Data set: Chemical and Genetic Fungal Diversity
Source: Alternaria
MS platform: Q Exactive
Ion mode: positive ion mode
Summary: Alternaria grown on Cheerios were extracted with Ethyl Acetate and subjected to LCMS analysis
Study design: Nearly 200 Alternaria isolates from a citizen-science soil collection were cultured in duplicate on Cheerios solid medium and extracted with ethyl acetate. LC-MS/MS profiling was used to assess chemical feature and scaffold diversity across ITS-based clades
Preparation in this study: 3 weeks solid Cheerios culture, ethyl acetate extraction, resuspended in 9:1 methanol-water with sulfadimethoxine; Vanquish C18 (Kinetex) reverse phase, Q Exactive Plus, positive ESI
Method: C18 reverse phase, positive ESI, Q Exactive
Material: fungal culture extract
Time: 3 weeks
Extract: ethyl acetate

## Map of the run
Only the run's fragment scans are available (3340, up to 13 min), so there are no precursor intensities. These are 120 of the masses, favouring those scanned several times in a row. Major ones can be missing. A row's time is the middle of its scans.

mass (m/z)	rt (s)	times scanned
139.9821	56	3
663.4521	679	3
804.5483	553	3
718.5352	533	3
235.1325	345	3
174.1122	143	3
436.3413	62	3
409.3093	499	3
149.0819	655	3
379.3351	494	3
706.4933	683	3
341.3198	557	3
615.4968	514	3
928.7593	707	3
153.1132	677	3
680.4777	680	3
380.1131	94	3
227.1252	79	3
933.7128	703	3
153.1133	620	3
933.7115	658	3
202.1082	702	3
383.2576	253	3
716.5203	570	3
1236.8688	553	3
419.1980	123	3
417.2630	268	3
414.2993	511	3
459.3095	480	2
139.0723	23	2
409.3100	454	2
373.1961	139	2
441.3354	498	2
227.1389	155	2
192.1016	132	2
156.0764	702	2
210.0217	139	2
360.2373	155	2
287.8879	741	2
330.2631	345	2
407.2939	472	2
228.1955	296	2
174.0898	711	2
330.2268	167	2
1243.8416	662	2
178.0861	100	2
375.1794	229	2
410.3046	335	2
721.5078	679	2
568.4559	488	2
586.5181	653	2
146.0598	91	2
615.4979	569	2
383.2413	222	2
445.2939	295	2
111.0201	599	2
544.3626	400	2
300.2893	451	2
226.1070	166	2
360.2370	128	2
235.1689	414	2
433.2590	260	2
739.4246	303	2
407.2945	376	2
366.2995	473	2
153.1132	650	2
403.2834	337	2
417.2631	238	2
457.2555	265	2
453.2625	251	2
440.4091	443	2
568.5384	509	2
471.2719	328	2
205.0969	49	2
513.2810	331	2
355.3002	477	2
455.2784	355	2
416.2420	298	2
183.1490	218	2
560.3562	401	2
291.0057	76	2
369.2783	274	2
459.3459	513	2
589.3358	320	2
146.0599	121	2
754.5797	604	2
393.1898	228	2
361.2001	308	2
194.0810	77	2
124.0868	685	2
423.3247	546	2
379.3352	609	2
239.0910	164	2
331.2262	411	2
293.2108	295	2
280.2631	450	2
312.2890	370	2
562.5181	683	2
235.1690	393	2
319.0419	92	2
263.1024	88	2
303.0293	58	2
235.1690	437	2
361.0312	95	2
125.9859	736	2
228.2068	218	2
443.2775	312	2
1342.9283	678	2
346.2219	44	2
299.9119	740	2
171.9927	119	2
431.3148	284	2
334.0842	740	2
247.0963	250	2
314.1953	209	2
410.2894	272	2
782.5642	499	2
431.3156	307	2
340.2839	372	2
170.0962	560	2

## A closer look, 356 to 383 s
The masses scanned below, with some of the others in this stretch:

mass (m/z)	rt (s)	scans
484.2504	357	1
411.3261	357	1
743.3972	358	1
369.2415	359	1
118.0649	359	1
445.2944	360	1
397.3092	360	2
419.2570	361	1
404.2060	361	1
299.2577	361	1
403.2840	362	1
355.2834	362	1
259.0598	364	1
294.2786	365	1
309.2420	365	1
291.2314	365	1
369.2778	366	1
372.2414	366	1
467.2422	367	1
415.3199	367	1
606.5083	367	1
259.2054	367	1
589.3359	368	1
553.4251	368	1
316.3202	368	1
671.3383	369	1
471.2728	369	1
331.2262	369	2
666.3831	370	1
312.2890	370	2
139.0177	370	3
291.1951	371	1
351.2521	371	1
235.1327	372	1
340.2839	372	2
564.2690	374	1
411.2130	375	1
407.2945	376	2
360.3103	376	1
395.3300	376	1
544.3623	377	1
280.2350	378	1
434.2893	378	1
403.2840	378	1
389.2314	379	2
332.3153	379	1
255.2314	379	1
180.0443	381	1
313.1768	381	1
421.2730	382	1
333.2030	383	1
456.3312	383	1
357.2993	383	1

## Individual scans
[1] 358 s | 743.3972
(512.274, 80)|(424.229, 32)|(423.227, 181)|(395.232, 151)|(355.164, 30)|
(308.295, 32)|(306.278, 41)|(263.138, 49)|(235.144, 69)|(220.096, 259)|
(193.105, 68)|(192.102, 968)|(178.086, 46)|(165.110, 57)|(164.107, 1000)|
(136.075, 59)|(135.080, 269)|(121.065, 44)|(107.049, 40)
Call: Ion formula probably C42H55N4O8+.
Peaks:
- 512.274 C28H38N3O6+
- 423.227 C25H31N2O4+
- 395.232 C24H31N2O3+
- 306.278 C20H36NO+
- 263.138 C14H19N2O3+
- 235.144 C13H19N2O2+
- 220.096 C12H14NO3+
- 192.102 C11H14NO2+
- 178.086 C10H12NO2+
- 164.107 C10H14NO+
- 136.075 C8H10NO+
- 135.080 C9H11O+
- 121.065 C8H9O+

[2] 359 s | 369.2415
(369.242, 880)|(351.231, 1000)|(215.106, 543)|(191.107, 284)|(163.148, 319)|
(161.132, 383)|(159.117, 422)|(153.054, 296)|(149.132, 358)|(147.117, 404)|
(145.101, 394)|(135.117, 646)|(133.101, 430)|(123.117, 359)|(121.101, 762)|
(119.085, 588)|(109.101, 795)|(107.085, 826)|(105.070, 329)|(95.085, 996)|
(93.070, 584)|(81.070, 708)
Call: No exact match. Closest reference: terpestacin, CC1=CCC2(C)C(=O)C(O)=C(C(C)CO)C2CC=C(C)C(O)CCC(C)=CCC1 ([M+H-H2O]+ 385.2737), shifted by -16.0313 (-CH4). (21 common, 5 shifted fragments) Ion formula C24H33O3+. The scaffold is a hypothesis.
Peaks:
- 369.242 precursor
- 351.231 C24H31O2+ (H2O lost)
- 215.106 C14H15O2+
- 163.148 C12H19+
- 161.132 C12H17+
- 159.117 C12H15+
- 149.132 C11H17+
- 147.117 C11H15+
- 145.101 C11H13+
- 135.117 C10H15+
- 133.101 C10H13+
- 123.117 C9H15+
- 119.085 C9H11+
- 109.101 C8H13+
- 107.085 C8H11+
- 105.070 C8H9+
- 95.085 C7H11+
- 93.070 C7H9+
- 81.070 C6H9+

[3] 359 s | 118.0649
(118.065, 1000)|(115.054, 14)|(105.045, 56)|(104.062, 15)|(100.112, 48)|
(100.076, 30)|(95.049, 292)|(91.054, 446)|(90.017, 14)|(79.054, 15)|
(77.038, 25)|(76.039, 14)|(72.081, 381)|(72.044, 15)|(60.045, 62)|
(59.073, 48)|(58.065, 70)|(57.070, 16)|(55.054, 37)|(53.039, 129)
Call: Ion formula probably C8H8N+.

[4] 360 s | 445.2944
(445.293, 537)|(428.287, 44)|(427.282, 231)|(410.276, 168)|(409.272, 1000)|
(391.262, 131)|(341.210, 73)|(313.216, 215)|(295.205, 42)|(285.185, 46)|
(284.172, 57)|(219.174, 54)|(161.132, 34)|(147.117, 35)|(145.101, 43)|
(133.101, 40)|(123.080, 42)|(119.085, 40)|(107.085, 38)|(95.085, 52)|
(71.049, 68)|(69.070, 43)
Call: Composition C27H41O5+; not identified further.
Peaks:
- 445.293 precursor
- 409.272 C27H37O3+ (2 H2O lost)
- 391.262 C27H35O2+ (3 H2O lost)
- 341.210 C22H29O3+
- 313.216 C21H29O2+
- 295.205 C21H27O+
- 285.185 C19H25O2+
- 219.174 C15H23O+
- 145.101 C11H13+
- 123.080 C8H11O+
- 119.085 C9H11+
- 95.085 C7H11+
- 71.049 C4H7O+
- 69.070 C5H9+

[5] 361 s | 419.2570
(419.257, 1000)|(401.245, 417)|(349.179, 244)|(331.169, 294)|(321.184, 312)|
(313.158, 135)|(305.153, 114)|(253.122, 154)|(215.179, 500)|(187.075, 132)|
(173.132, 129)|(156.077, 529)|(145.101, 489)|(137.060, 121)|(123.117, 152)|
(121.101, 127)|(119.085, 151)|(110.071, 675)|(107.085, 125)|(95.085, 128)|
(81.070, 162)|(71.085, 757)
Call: Composition C28H35O3+; not identified further.
Peaks:
- 419.257 precursor
- 349.179 C23H25O3+ (C5H10 lost)
- 331.169 C23H23O2+ (C5H12O lost)
- 321.184 C22H25O2+ (C6H10O lost)
- 305.153 C21H21O2+
- 253.122 C17H17O2+
- 215.179 C16H23+
- 187.075 C12H11O2+
- 173.132 C13H17+
- 145.101 C11H13+
- 137.060 C8H9O2+
- 123.117 C9H15+
- 119.085 C9H11+
- 107.085 C8H11+
- 95.085 C7H11+
- 81.070 C6H9+
- 71.085 C5H11+

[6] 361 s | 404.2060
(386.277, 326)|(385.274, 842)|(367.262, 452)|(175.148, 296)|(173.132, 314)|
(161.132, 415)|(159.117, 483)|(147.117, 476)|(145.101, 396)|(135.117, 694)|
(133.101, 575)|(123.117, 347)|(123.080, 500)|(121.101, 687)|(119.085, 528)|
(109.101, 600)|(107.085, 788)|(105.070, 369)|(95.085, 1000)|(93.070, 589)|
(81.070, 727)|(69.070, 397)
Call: Likely formula C22H26O6 ([M+NH4]+, ion C22H30NO6+).
Peaks:
- 175.148 C13H19+
- 173.132 C13H17+
- 161.132 C12H17+
- 159.117 C12H15+
- 147.117 C11H15+
- 145.101 C11H13+
- 135.117 C10H15+
- 133.101 C10H13+
- 123.117 C9H15+
- 123.080 C8H11O+
- 119.085 C9H11+
- 109.101 C8H13+
- 107.085 C8H11+
- 105.070 C8H9+
- 95.085 C7H11+
- 93.070 C7H9+
- 81.070 C6H9+
- 69.070 C5H9+

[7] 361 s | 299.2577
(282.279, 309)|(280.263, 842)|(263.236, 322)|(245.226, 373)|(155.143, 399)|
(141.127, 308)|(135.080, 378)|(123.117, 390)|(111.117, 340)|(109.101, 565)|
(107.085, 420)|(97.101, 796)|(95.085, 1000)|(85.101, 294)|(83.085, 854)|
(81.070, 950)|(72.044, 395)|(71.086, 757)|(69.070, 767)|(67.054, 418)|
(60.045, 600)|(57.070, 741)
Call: Composition C18H35O3+; not identified further.
Peaks:
- 263.236 C18H31O+ (2 H2O lost)
- 245.226 C18H29+ (3 H2O lost)
- 155.143 C10H19O+
- 141.127 C9H17O+
- 135.080 C9H11O+
- 123.117 C9H15+
- 111.117 C8H15+
- 109.101 C8H13+
- 107.085 C8H11+
- 97.101 C7H13+
- 95.085 C7H11+
- 85.101 C6H13+
- 83.085 C6H11+
- 81.070 C6H9+
- 71.086 C5H11+
- 69.070 C5H9+
- 67.054 C5H7+
- 57.070 C4H9+

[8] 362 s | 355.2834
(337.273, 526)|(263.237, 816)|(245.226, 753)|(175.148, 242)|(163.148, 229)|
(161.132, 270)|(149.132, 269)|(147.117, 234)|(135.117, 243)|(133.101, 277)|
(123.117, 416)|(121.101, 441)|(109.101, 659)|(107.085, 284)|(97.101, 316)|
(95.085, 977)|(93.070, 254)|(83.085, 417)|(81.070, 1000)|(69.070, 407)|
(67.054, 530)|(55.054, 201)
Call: Likely formula C21H38O4 ([M+H]+, ion C21H39O4+).
Peaks:
- 337.273 C21H37O3+ (H2O lost)
- 263.237 C18H31O+ (C3H8O3 lost)
- 245.226 C18H29+
- 175.148 C13H19+
- 163.148 C12H19+
- 161.132 C12H17+
- 149.132 C11H17+
- 147.117 C11H15+
- 135.117 C10H15+
- 133.101 C10H13+
- 123.117 C9H15+
- 109.101 C8H13+
- 107.085 C8H11+
- 97.101 C7H13+
- 95.085 C7H11+
- 93.070 C7H9+
- 83.085 C6H11+
- 81.070 C6H9+
- 69.070 C5H9+
- 67.054 C5H7+
- 55.054 C4H7+

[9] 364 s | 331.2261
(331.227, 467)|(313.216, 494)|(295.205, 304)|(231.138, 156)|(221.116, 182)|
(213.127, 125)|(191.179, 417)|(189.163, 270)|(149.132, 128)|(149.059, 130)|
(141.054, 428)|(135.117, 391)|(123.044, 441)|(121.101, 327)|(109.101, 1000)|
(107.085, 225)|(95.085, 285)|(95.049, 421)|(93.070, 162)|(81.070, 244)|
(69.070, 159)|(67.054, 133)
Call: Likely formula C21H30O3 ([M+H]+, ion C21H31O3+).
Peaks:
- 331.227 precursor
- 313.216 C21H29O2+ (H2O lost)
- 295.205 C21H27O+ (2 H2O lost)
- 231.138 C15H19O2+
- 213.127 C15H17O+
- 191.179 C14H23+
- 189.163 C14H21+
- 149.132 C11H17+
- 149.059 C9H9O2+
- 141.054 C7H9O3+
- 135.117 C10H15+
- 123.044 C7H7O2+
- 109.101 C8H13+
- 107.085 C8H11+
- 95.085 C7H11+
- 95.049 C6H7O+
- 93.070 C7H9+
- 81.070 C6H9+
- 69.070 C5H9+
- 67.054 C5H7+

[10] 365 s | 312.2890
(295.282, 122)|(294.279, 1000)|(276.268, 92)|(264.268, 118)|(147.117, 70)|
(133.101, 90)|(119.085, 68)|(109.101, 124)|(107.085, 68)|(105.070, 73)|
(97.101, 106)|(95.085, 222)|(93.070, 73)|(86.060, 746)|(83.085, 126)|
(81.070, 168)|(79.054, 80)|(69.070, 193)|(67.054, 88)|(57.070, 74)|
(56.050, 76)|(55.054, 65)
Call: Composition C19H38NO2+; not identified further.
Peaks:
- 294.279 C19H36NO+ (H2O lost)
- 276.268 C19H34N+ (2 H2O lost)
- 264.268 C18H34N+ (CH4O2 lost)
- 147.117 C11H15+
- 133.101 C10H13+
- 119.085 C9H11+
- 109.101 C8H13+
- 107.085 C8H11+
- 105.070 C8H9+
- 97.101 C7H13+
- 95.085 C7H11+
- 93.070 C7H9+
- 86.060 C4H8NO+
- 83.085 C6H11+
- 81.070 C6H9+
- 79.054 C6H7+
- 69.070 C5H9+
- 67.054 C5H7+
- 57.070 C4H9+
- 56.050 C3H6N+
- 55.054 C4H7+

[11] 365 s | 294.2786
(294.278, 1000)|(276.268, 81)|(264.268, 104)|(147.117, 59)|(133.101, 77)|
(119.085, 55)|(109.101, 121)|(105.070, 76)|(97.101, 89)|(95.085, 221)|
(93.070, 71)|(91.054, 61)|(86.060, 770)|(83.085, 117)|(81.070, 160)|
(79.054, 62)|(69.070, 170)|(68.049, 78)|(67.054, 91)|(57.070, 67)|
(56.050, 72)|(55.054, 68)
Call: Composition C19H36NO+; not identified further.
Peaks:
- 294.278 precursor
- 276.268 C19H34N+ (H2O lost)
- 264.268 C18H34N+ (CH2O lost)
- 147.117 C11H15+
- 133.101 C10H13+
- 119.085 C9H11+
- 109.101 C8H13+
- 105.070 C8H9+
- 97.101 C7H13+
- 95.085 C7H11+
- 93.070 C7H9+
- 91.054 C7H7+
- 86.060 C4H8NO+
- 83.085 C6H11+
- 81.070 C6H9+
- 79.054 C6H7+
- 69.070 C5H9+
- 68.049 C4H6N+
- 67.054 C5H7+
- 57.070 C4H9+
- 56.050 C3H6N+
- 55.054 C4H7+

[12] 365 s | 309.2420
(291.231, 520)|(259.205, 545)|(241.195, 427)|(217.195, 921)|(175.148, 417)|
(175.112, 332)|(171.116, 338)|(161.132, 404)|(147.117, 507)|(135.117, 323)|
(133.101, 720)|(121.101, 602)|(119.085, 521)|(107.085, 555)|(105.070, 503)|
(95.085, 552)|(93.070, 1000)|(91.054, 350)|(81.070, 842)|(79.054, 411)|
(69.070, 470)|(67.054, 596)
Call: Composition C19H33O3+; not identified further.
Peaks:
- 291.231 C19H31O2+ (H2O lost)
- 259.205 C18H27O+
- 241.195 C18H25+
- 217.195 C16H25+ (C3H8O3 lost)
- 175.148 C13H19+
- 161.132 C12H17+
- 147.117 C11H15+
- 135.117 C10H15+
- 133.101 C10H13+
- 119.085 C9H11+
- 107.085 C8H11+
- 105.070 C8H9+
- 95.085 C7H11+
- 93.070 C7H9+
- 91.054 C7H7+
- 81.070 C6H9+
- 79.054 C6H7+
- 69.070 C5H9+
- 67.054 C5H7+

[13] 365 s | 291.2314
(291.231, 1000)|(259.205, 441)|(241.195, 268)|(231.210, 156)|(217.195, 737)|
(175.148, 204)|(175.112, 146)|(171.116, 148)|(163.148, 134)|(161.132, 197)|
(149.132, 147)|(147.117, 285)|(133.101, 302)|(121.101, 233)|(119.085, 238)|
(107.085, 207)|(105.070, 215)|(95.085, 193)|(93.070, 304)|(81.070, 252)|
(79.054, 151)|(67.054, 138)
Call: Composition C19H31O2+; not identified further.
Peaks:
- 291.231 precursor
- 259.205 C18H27O+ (CH4O lost)
- 241.195 C18H25+
- 231.210 C17H27+ (C2H4O2 lost)
- 217.195 C16H25+ (C3H6O2 lost)
- 175.148 C13H19+
- 175.112 C12H15O+
- 163.148 C12H19+
- 161.132 C12H17+
- 149.132 C11H17+
- 147.117 C11H15+
- 133.101 C10H13+
- 119.085 C9H11+
- 107.085 C8H11+
- 105.070 C8H9+
- 95.085 C7H11+
- 93.070 C7H9+
- 81.070 C6H9+
- 79.054 C6H7+
- 67.054 C5H7+

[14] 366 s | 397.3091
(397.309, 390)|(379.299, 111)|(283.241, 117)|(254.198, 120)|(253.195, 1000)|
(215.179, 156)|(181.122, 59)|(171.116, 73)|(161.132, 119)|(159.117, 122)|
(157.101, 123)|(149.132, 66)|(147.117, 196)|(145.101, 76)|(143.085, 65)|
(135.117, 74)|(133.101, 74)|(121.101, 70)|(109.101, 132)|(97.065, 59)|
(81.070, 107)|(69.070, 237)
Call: Composition C27H41O2+; not identified further.
Peaks:
- 397.309 precursor
- 379.299 C27H39O+ (H2O lost)
- 283.241 C21H31+
- 253.195 C19H25+
- 215.179 C16H23+
- 181.122 C11H17O2+
- 171.116 C13H15+
- 161.132 C12H17+
- 159.117 C12H15+
- 157.101 C12H13+
- 149.132 C11H17+
- 147.117 C11H15+
- 145.101 C11H13+
- 143.085 C11H11+
- 135.117 C10H15+
- 133.101 C10H13+
- 109.101 C8H13+
- 97.065 C6H9O+
- 81.070 C6H9+
- 69.070 C5H9+

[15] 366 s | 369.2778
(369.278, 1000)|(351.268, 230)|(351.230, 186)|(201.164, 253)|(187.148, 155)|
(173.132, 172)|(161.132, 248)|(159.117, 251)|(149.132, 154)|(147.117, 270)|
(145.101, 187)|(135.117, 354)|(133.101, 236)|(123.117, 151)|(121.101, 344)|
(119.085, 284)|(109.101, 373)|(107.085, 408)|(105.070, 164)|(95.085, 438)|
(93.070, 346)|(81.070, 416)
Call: Composition C25H37O2+; not identified further.
Peaks:
- 369.278 precursor
- 351.268 C25H35O+ (H2O lost)
- 201.164 C15H21+
- 187.148 C14H19+
- 173.132 C13H17+
- 161.132 C12H17+
- 159.117 C12H15+
- 149.132 C11H17+
- 147.117 C11H15+
- 145.101 C11H13+
- 135.117 C10H15+
- 133.101 C10H13+
- 123.117 C9H15+
- 119.085 C9H11+
- 109.101 C8H13+
- 107.085 C8H11+
- 105.070 C8H9+
- 95.085 C7H11+
- 93.070 C7H9+
- 81.070 C6H9+

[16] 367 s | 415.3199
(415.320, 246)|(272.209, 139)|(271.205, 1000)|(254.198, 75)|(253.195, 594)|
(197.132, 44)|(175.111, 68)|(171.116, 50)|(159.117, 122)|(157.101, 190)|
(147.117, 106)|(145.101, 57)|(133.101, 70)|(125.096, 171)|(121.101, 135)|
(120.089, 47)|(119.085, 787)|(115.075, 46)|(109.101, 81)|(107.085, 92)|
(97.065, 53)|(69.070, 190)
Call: Level 3: C27H42O3 | [M+H]+ | diosgenin or isomer | C12CC=C3CC(O)CCC3(C)C1CCC1(C)C2CC2OC3(CCC(C)CO3)C(C)C21.
Peaks:
- 415.320 precursor
- 271.205 C19H27O+
- 253.195 C19H25+
- 197.132 C15H17+
- 175.111 C12H15O+
- 171.116 C13H15+
- 159.117 C12H15+
- 157.101 C12H13+
- 147.117 C11H15+
- 145.101 C11H13+
- 133.101 C10H13+
- 119.085 C9H11+
- 109.101 C8H13+
- 107.085 C8H11+

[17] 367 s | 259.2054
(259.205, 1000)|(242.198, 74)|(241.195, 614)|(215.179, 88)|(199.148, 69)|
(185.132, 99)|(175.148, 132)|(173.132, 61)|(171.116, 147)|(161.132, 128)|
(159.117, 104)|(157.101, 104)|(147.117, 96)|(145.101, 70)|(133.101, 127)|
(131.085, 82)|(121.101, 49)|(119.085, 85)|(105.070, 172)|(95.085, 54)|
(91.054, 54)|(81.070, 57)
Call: Composition C18H27O+; not identified further.
Peaks:
- 259.205 precursor
- 241.195 C18H25+ (H2O lost)
- 215.179 C16H23+ (C2H4O lost)
- 199.148 C15H19+ (C3H8O lost)
- 185.132 C14H17+ (C4H10O lost)
- 175.148 C13H19+ (C5H8O lost)
- 173.132 C13H17+ (C5H10O lost)
- 171.116 C13H15+ (C5H12O lost)
- 161.132 C12H17+ (C6H10O lost)
- 159.117 C12H15+
- 157.101 C12H13+
- 147.117 C11H15+
- 145.101 C11H13+
- 133.101 C10H13+
- 131.085 C10H11+
- 119.085 C9H11+
- 105.070 C8H9+
- 95.085 C7H11+
- 91.054 C7H7+
- 81.070 C6H9+

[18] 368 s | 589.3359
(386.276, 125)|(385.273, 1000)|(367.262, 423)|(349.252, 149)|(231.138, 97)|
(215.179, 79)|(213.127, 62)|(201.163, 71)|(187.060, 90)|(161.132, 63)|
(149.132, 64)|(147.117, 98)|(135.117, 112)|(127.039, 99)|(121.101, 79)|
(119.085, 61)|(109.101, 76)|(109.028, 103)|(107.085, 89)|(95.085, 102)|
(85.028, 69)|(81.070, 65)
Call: Likely formula C33H48O9 ([M+H]+, ion C33H49O9+).
Peaks:
- 385.273 C25H37O3+
- 367.262 C25H35O2+
- 349.252 C25H33O+
- 231.138 C15H19O2+
- 215.179 C16H23+
- 213.127 C15H17O+
- 201.163 C15H21+
- 187.060 C8H11O5+
- 161.132 C12H17+
- 149.132 C11H17+
- 147.117 C11H15+
- 135.117 C10H15+
- 127.039 C6H7O3+
- 119.085 C9H11+
- 109.101 C8H13+
- 109.028 C6H5O2+
- 107.085 C8H11+
- 95.085 C7H11+
- 85.028 C4H5O2+
- 81.070 C6H9+

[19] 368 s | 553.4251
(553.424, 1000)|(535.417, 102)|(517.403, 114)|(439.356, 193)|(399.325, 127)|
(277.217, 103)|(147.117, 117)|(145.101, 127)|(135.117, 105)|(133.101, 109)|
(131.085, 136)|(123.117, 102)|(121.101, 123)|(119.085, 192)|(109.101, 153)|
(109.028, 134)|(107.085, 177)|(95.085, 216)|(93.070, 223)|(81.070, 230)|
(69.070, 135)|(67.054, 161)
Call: Composition C36H57O4+; not identified further.
Peaks:
- 553.424 precursor
- 517.403 C36H53O2+ (2 H2O lost)
- 439.356 C30H47O2+
- 399.325 C27H43O2+
- 147.117 C11H15+
- 145.101 C11H13+
- 135.117 C10H15+
- 133.101 C10H13+
- 131.085 C10H11+
- 123.117 C9H15+
- 119.085 C9H11+
- 109.101 C8H13+
- 109.028 C6H5O2+
- 107.085 C8H11+
- 95.085 C7H11+
- 93.070 C7H9+
- 81.070 C6H9+
- 69.070 C5H9+
- 67.054 C5H7+

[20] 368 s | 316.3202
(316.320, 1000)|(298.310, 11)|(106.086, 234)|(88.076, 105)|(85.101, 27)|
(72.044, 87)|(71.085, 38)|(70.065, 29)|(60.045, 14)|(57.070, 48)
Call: Composition C19H42NO2+; not identified further.
Peaks:
- 316.320 precursor
- 298.310 C19H40NO+ (H2O lost)
- 85.101 C6H13+
- 71.085 C5H11+
- 57.070 C4H9+

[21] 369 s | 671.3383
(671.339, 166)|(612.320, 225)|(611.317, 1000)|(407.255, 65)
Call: Likely formula C35H52O11 ([M+Na]+, ion C35H52NaO11+).
Peaks:
- 671.339 precursor
- 611.317 C33H48NaO9+ (C2H4O2 lost)
- 407.255 C25H36NaO3+

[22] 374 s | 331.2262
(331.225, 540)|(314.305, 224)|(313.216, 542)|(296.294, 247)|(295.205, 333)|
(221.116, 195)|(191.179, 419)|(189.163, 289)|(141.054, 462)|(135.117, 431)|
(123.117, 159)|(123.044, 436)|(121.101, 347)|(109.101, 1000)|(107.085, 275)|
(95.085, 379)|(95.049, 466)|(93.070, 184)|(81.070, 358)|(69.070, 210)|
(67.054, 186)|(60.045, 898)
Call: Likely formula C21H30O3 ([M+H]+, ion C21H31O3+).
Peaks:
- 331.225 precursor
- 313.216 C21H29O2+ (H2O lost)
- 295.205 C21H27O+ (2 H2O lost)
- 221.116 C13H17O3+
- 191.179 C14H23+
- 189.163 C14H21+
- 141.054 C7H9O3+
- 135.117 C10H15+
- 123.117 C9H15+
- 123.044 C7H7O2+
- 109.101 C8H13+
- 107.085 C8H11+
- 95.085 C7H11+
- 95.049 C6H7O+
- 93.070 C7H9+
- 81.070 C6H9+
- 69.070 C5H9+
- 67.054 C5H7+

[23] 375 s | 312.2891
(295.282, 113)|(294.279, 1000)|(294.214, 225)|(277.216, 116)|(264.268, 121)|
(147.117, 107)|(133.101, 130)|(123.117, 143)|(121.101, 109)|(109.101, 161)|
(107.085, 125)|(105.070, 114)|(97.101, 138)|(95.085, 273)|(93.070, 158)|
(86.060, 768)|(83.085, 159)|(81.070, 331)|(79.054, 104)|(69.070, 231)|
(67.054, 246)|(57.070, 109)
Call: A weak lead: SPB 19:2;O2, C19H37NO2, [M+H]+.
Peaks:
- 294.279 C19H36NO+ (H2O lost)
- 264.268 C18H34N+ (CH4O2 lost)
- 147.117 C11H15+
- 133.101 C10H13+
- 123.117 C9H15+
- 109.101 C8H13+
- 107.085 C8H11+
- 105.070 C8H9+
- 97.101 C7H13+
- 95.085 C7H11+
- 93.070 C7H9+
- 86.060 C4H8NO+
- 83.085 C6H11+
- 81.070 C6H9+
- 79.054 C6H7+
- 69.070 C5H9+
- 67.054 C5H7+
- 57.070 C4H9+

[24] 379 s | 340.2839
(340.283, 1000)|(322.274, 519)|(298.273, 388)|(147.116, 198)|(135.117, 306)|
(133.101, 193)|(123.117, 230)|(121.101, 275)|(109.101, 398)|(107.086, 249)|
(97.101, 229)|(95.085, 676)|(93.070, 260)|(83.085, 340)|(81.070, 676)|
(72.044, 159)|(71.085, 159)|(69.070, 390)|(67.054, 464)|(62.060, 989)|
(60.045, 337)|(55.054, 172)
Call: A weak lead: NAE 18:2;O, C20H37NO3, [M+H]+.
Peaks:
- 340.283 precursor
- 322.274 C20H36NO2+ (H2O lost)
- 298.273 C18H36NO2+ (C2H2O lost)
- 147.116 C11H15+
- 135.117 C10H15+
- 133.101 C10H13+
- 123.117 C9H15+
- 109.101 C8H13+
- 107.086 C8H11+
- 97.101 C7H13+
- 95.085 C7H11+
- 93.070 C7H9+
- 83.085 C6H11+
- 81.070 C6H9+
- 72.044 C3H6NO+
- 71.085 C5H11+
- 69.070 C5H9+
- 67.054 C5H7+
- 62.060 C2H8NO+
- 60.045 C2H6NO+
- 55.054 C4H7+

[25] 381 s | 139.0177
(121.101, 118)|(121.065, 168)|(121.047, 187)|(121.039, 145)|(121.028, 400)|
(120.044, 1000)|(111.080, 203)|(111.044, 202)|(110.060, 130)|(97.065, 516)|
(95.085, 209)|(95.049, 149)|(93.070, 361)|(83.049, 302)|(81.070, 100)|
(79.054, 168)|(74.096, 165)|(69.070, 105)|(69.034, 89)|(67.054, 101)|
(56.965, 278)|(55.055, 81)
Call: Likely calcium adduct ion: CaC4H7N2O+. This scan alone may not settle the call.

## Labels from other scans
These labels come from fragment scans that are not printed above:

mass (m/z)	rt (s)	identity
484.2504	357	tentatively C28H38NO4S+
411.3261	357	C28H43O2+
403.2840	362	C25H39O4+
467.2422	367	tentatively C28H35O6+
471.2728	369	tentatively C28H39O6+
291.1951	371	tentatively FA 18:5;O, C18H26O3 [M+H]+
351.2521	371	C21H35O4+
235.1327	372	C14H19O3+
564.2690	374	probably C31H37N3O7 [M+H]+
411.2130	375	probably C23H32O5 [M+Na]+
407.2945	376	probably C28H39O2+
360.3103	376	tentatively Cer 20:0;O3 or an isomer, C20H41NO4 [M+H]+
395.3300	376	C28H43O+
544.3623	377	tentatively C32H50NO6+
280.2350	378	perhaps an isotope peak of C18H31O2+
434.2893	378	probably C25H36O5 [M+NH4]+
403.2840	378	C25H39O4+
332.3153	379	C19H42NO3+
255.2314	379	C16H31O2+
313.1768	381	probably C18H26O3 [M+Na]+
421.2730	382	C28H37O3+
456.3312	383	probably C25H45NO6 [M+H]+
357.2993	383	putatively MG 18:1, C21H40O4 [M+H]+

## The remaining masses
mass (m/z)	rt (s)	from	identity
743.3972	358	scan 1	tentatively C42H55N4O8+
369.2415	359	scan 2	C24H33O3+
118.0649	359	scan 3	tentatively C8H8N+
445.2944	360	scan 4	C27H41O5+
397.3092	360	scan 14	C27H41O2+
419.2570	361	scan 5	C28H35O3+
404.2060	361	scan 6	probably C22H26O6 [M+NH4]+
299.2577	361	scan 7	C18H35O3+
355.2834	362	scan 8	probably C21H38O4 [M+H]+
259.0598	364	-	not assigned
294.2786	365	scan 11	C19H36NO+
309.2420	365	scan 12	C19H33O3+
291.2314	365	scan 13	C19H31O2+
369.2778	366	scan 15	C25H37O2+
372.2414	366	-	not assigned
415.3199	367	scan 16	tentatively diosgenin or an isomer, C27H42O3 [M+H]+
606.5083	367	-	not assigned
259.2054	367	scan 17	C18H27O+
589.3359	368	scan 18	probably C33H48O9 [M+H]+
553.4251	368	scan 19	C36H57O4+
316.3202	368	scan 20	C19H42NO2+
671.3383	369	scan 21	probably C35H52O11 [M+Na]+
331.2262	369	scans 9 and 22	probably C21H30O3 [M+H]+
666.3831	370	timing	probably [M+NH4]+ of the molecule that gives 671.3383 (C35H52O11)
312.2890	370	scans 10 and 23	tentatively SPB 19:2;O2, C19H37NO2 [M+H]+
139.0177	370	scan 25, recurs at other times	probably a calcium adduct ion (perhaps background, or a peak's tail)
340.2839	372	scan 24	tentatively NAE 18:2;O, C20H37NO3 [M+H]+
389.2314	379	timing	probably [M+H]+ of the molecule that gives 411.2130 (C23H32O5)
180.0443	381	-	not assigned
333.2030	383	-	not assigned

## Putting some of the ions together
- At 369 s, 2 masses probably come from one molecule, C35H52O11: 671.3383 [M+Na]+ and 666.3831 [M+NH4]+.
- At 375 s, 2 masses probably come from one molecule, C23H32O5: 411.2130 [M+Na]+ and 389.2314 [M+H]+.